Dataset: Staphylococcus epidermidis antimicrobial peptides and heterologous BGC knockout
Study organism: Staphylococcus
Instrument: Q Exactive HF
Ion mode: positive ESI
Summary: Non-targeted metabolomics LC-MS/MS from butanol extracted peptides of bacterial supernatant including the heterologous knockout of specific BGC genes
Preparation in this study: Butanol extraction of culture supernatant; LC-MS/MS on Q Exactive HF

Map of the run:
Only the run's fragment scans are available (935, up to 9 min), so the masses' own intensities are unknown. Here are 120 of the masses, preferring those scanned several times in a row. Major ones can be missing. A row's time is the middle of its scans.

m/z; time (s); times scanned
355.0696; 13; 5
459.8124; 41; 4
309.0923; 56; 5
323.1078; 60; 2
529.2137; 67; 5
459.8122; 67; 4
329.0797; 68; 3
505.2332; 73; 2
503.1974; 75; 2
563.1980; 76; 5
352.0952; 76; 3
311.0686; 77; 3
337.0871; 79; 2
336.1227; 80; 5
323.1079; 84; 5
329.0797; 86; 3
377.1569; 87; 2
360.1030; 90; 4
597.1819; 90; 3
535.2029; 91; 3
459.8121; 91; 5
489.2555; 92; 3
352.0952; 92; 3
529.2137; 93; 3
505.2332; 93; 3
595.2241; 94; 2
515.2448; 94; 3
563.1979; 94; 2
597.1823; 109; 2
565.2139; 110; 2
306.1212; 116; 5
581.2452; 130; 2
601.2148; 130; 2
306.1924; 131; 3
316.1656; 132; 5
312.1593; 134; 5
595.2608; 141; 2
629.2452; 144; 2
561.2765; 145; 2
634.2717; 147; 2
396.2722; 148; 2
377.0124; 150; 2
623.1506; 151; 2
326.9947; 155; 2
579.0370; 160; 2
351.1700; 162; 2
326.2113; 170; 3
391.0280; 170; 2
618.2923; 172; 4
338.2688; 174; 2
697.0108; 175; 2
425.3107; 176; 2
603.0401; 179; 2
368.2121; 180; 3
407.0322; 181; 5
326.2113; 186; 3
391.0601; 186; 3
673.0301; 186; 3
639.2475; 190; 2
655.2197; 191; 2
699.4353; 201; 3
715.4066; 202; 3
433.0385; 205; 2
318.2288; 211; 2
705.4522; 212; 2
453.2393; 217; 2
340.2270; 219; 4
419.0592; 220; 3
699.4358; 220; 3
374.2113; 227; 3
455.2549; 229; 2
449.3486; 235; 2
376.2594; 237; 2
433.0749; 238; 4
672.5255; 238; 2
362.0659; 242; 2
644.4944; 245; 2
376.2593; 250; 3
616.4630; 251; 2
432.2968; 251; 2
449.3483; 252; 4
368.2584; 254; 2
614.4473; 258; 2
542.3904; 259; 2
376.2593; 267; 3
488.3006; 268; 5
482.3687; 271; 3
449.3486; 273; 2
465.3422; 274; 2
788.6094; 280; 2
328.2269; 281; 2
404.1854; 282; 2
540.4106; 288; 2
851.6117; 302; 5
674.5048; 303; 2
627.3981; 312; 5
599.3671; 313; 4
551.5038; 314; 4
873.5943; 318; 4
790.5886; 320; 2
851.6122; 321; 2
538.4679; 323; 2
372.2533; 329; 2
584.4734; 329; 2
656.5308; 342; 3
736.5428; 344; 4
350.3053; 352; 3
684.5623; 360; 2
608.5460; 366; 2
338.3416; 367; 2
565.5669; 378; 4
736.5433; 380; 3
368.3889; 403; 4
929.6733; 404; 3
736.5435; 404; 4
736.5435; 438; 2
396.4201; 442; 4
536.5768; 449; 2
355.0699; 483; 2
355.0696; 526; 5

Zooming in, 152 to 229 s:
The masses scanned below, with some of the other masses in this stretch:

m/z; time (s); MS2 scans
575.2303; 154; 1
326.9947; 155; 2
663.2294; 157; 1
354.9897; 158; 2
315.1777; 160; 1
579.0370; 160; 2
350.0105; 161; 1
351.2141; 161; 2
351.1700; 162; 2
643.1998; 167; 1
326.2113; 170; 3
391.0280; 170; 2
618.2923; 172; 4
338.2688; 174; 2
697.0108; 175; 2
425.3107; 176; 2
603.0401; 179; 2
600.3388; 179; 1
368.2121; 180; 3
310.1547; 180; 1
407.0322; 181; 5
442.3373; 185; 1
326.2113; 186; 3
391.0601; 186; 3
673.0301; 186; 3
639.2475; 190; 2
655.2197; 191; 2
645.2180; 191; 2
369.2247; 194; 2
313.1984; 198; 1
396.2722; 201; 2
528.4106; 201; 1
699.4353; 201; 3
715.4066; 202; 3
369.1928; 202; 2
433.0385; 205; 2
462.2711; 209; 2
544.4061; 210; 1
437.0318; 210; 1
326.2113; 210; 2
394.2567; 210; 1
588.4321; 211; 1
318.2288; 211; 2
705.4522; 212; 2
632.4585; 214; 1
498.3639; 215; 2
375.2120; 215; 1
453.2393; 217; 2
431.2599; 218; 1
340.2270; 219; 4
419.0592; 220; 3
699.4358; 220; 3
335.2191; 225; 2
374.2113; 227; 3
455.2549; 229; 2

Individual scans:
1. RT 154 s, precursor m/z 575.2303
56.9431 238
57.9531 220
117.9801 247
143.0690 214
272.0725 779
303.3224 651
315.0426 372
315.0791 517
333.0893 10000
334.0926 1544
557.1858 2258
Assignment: Unknown.

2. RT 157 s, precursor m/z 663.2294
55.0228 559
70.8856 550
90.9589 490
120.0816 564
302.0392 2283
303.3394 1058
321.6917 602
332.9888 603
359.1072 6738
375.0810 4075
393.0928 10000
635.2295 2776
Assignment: By mass alone: 120.0816 C8H10N+. Tentative formulas, best first: C33H35N4O11+, score 0.10.

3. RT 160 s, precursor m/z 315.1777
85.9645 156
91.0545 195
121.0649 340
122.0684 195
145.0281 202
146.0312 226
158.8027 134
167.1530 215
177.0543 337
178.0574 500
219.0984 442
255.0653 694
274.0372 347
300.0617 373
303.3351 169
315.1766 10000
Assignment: By mass alone: 121.0649 C8H9O+, 91.0545 C7H7+.

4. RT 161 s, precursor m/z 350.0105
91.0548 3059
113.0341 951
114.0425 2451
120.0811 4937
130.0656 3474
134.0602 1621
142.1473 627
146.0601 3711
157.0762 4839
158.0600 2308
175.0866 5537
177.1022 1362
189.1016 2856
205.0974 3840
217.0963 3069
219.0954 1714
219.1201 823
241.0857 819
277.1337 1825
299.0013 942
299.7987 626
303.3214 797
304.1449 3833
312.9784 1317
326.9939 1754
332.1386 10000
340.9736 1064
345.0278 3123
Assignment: By mass alone: 146.0601 C9H8NO+, 130.0656 C9H8N+, 120.0811 C8H10N+, 91.0548 C7H7+.

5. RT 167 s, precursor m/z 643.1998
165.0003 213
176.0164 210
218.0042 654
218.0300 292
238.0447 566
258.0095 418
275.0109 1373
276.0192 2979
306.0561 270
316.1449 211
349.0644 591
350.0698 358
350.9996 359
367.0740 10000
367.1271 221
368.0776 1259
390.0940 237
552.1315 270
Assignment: No confident match or formula.

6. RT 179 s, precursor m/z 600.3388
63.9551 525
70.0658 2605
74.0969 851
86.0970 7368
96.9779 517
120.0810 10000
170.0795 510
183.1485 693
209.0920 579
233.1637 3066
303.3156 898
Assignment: Composition C31H46N5O7+; not identified further. A better scan would help confirm this. Estimated probability 0.95.
Peaks: 70.0658 C4H8N+; 74.0969 C4H12N+; 86.0970 C5H12N+; 120.0810 C8H10N+; 209.0920 C10H13N2O3+

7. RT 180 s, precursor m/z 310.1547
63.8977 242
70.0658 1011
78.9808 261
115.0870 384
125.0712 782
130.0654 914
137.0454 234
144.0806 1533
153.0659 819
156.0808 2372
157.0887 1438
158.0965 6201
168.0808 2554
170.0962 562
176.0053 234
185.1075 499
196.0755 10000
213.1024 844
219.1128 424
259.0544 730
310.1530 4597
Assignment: Tentatively CC1c2[nH]c3ccccc3c2CC2C(=O)N3CCCC3C(=O)N21 or a related isomer (C18H19N3O2, [M+H]+). Estimated probability 0.52. Likely class: Indoles and derivatives.
Peaks: 70.0658 C4H8N+; 125.0712 C6H9N2O+ (loss of C12H11NO); 130.0654 C9H8N+ (loss of C9H12N2O2); 144.0806 C10H10N+ (loss of C8H10N2O2); 153.0659 C7H9N2O2+ (loss of C11H11N); 156.0808 C11H10N+ (loss of C7H10N2O2); 157.0887 C11H11N+•; 158.0965 C11H12N+ (loss of C7H8N2O2); 168.0808 C12H10N+ (loss of C6H10N2O2); 170.0962 C12H12N+ (loss of C6H8N2O2); 185.1075 C12H13N2+ (loss of C6H7NO2); 196.0755 C13H10NO+ (loss of C5H10N2O); 213.1024 C13H13N2O+ (loss of C5H7NO); 219.1128 C12H15N2O2+ (loss of C6H5N); 310.1530 C18H20N3O2+ (precursor)

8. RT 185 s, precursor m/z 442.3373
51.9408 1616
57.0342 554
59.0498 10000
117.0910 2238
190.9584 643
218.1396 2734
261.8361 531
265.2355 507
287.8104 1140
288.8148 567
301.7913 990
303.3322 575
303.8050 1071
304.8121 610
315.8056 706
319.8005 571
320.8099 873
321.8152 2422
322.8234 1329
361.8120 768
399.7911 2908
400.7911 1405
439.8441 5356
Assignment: Ion formula probably C21H48NO8+. A better scan would help confirm this.

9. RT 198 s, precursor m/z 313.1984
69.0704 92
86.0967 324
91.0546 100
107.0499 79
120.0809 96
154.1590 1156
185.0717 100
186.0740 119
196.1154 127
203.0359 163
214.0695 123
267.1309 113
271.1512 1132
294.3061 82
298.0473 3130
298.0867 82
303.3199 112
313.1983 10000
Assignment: Losses from the precursor: C3H6 to 271.1512. By mass alone: 154.1590 C10H20N+, 86.0967 C5H12N+.

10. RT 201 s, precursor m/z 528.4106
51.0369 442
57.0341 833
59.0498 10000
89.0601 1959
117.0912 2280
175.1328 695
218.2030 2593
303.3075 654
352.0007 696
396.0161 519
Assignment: Likely formula C26H54O9 ([M+NH4]+, ion C26H58NO9+). Estimated probability 0.90. Likely class: Organooxygen compounds.
Peaks: 57.0341 C3H5O+; 59.0498 C3H7O+; 89.0601 C4H9O2+; 117.0912 C6H13O2+; 175.1328 C9H19O3+; 218.2030 C16H26+•
Ranked candidates for C26H54O9 [M+NH4]+: CCOC(C)COC(C)COC(C)COC(C)COC(C)COC(C)COC(C)COC(C)CO, p=0.35; CCOCC(C)OCC(C)OCC(C)OCC(C)OCC(C)OCC(C)OCC(C)OCC(C)O, p=0.19; not listed, p=0.46

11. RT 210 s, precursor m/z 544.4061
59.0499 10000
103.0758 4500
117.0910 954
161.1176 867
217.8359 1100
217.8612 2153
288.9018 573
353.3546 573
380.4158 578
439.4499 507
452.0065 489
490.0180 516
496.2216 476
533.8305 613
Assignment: By mass alone: 161.1176 C8H17O3+, 117.0910 C6H13O2+, 103.0758 C5H11O2+.

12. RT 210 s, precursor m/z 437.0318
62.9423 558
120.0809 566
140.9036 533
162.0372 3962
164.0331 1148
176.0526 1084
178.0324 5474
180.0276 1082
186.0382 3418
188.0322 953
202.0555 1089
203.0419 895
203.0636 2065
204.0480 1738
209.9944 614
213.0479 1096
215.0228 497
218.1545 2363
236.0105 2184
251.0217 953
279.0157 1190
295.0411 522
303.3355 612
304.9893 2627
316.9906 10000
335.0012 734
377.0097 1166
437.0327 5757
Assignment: Losses from the precursor: C5H8O4 to 304.9893. By mass alone: 120.0809 C8H10N+.

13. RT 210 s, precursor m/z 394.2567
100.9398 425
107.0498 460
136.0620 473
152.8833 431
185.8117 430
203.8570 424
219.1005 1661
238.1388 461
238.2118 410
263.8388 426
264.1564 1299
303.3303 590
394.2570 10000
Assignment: By mass alone: 136.0620 C5H6N5+, 107.0498 C7H7O+.

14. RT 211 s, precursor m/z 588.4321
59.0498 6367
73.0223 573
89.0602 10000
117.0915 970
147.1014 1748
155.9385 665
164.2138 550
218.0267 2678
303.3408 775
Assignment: By mass alone: 117.0915 C6H13O2+, 89.0602 C4H9O2+, 59.0498 C3H7O+.

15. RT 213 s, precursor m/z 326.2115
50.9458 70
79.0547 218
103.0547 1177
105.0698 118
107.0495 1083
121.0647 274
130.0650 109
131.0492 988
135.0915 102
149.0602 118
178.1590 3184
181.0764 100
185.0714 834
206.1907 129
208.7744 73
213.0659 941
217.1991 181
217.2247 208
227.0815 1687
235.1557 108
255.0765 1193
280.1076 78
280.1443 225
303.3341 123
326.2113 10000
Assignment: Ion formula probably C21H28NO2+. Estimated probability 0.63.
Peaks: 79.0547 C6H7+; 103.0547 C8H7+; 107.0495 C7H7O+; 121.0647 C8H9O+; 131.0492 C9H7O+ (loss of C12H21NO); 178.1590 C12H20N+ (loss of C9H8O2); 206.1907 C14H24N+ (loss of C7H4O2); 326.2113 C21H28NO2+ (precursor)

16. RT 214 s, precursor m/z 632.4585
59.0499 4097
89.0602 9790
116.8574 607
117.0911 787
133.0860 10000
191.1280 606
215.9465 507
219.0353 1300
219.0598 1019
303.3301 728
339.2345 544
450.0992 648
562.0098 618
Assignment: Likely formula C30H62O12 ([M+NH4]+, ion C30H66NO12+). Estimated probability 0.85.
Peaks: 59.0499 C3H7O+; 89.0602 C4H9O2+; 117.0911 C6H13O2+; 133.0860 C6H13O3+; 191.1280 C9H19O4+
Ranked candidates for C30H62O12 [M+NH4]+: CC(CO)OCC(C)OCC(C)OCC(C)OCC(C)OCC(C)OCC(C)OCC(C)OCCOCCOCCO (in silico), p=0.10; not listed, p=0.90

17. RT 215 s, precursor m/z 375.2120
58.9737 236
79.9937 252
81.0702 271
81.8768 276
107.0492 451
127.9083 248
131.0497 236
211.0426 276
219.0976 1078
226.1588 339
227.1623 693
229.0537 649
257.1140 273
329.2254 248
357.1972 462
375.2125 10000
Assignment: By mass alone: 107.0492 C7H7O+, 81.0702 C6H9+.

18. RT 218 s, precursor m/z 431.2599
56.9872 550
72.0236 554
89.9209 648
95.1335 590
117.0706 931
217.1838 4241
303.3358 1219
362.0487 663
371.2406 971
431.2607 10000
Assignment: Losses from the precursor: C2H4O2 to 371.2406. By mass alone: 117.0706 C9H9+.

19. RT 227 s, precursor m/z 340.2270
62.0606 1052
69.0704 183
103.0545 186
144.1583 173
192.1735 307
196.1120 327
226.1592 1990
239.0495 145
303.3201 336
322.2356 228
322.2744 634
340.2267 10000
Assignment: Likely formula C22H29NO2 ([M+H]+, ion C22H30NO2+). A better scan would help confirm this. Estimated probability 0.90.
Peaks: 62.0606 C2H8NO+; 69.0704 C5H9+; 103.0545 C8H7+; 196.1120 C14H14N+ (loss of C8H16O2); 226.1592 C16H20N+ (loss of C6H10O2); 340.2267 C22H30NO2+ (precursor)
Ranked candidates for C22H29NO2 [M+H]+: N-[2-(4-hydroxyphenyl)ethyl]-8-phenyloctanamide, O=C(CCCCCCCc1ccccc1)NCCc1ccc(O)cc1, p=0.40; CC(C)(C)c1ccc(CCCNC(Cc2ccccc2)C(=O)O)cc1, p=0.10; not listed, p=0.50

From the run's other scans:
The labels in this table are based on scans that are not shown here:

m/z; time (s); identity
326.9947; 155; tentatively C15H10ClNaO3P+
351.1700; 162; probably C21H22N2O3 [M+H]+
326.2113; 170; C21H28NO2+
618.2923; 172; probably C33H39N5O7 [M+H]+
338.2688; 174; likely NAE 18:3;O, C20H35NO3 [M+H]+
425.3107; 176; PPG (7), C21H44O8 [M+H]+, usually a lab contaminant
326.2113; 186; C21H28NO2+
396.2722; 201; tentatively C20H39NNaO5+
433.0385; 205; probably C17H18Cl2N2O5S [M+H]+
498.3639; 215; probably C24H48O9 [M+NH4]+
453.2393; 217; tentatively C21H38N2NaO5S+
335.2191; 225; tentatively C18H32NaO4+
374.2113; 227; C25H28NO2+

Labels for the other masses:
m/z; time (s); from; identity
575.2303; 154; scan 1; no label
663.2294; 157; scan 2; no label
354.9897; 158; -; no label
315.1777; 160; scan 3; no label
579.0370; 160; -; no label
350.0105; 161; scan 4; no label
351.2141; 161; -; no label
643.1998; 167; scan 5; no label
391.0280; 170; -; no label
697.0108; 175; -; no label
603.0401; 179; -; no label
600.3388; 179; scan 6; probably C31H46N5O7+
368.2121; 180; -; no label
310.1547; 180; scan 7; tentatively CC1c2[nH]c3ccccc3c2CC2C(=O)N3CCCC3C(=O)N21 or an isomer, C18H19N3O2 [M+H]+
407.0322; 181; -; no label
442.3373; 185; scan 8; tentatively C21H48NO8+
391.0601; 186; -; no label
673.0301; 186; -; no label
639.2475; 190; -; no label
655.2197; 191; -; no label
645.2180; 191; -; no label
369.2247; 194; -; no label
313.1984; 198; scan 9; no label
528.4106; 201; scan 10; probably C26H54O9 [M+NH4]+
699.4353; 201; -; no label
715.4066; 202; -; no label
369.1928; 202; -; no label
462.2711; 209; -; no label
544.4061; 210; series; likely a PEG-type polymer or detergent, in a series 44.026 Da apart in neutral mass
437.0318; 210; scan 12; no label
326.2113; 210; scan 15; tentatively C21H28NO2+
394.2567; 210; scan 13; no label
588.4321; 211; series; likely a PEG-type polymer or detergent, in a series 44.026 Da apart in neutral mass
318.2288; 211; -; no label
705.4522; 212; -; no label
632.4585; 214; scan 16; probably C30H62O12 [M+NH4]+, in a PEG-type series, so probably a contaminant
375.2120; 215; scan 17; no label
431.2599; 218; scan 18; no label
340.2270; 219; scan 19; probably C22H29NO2 [M+H]+
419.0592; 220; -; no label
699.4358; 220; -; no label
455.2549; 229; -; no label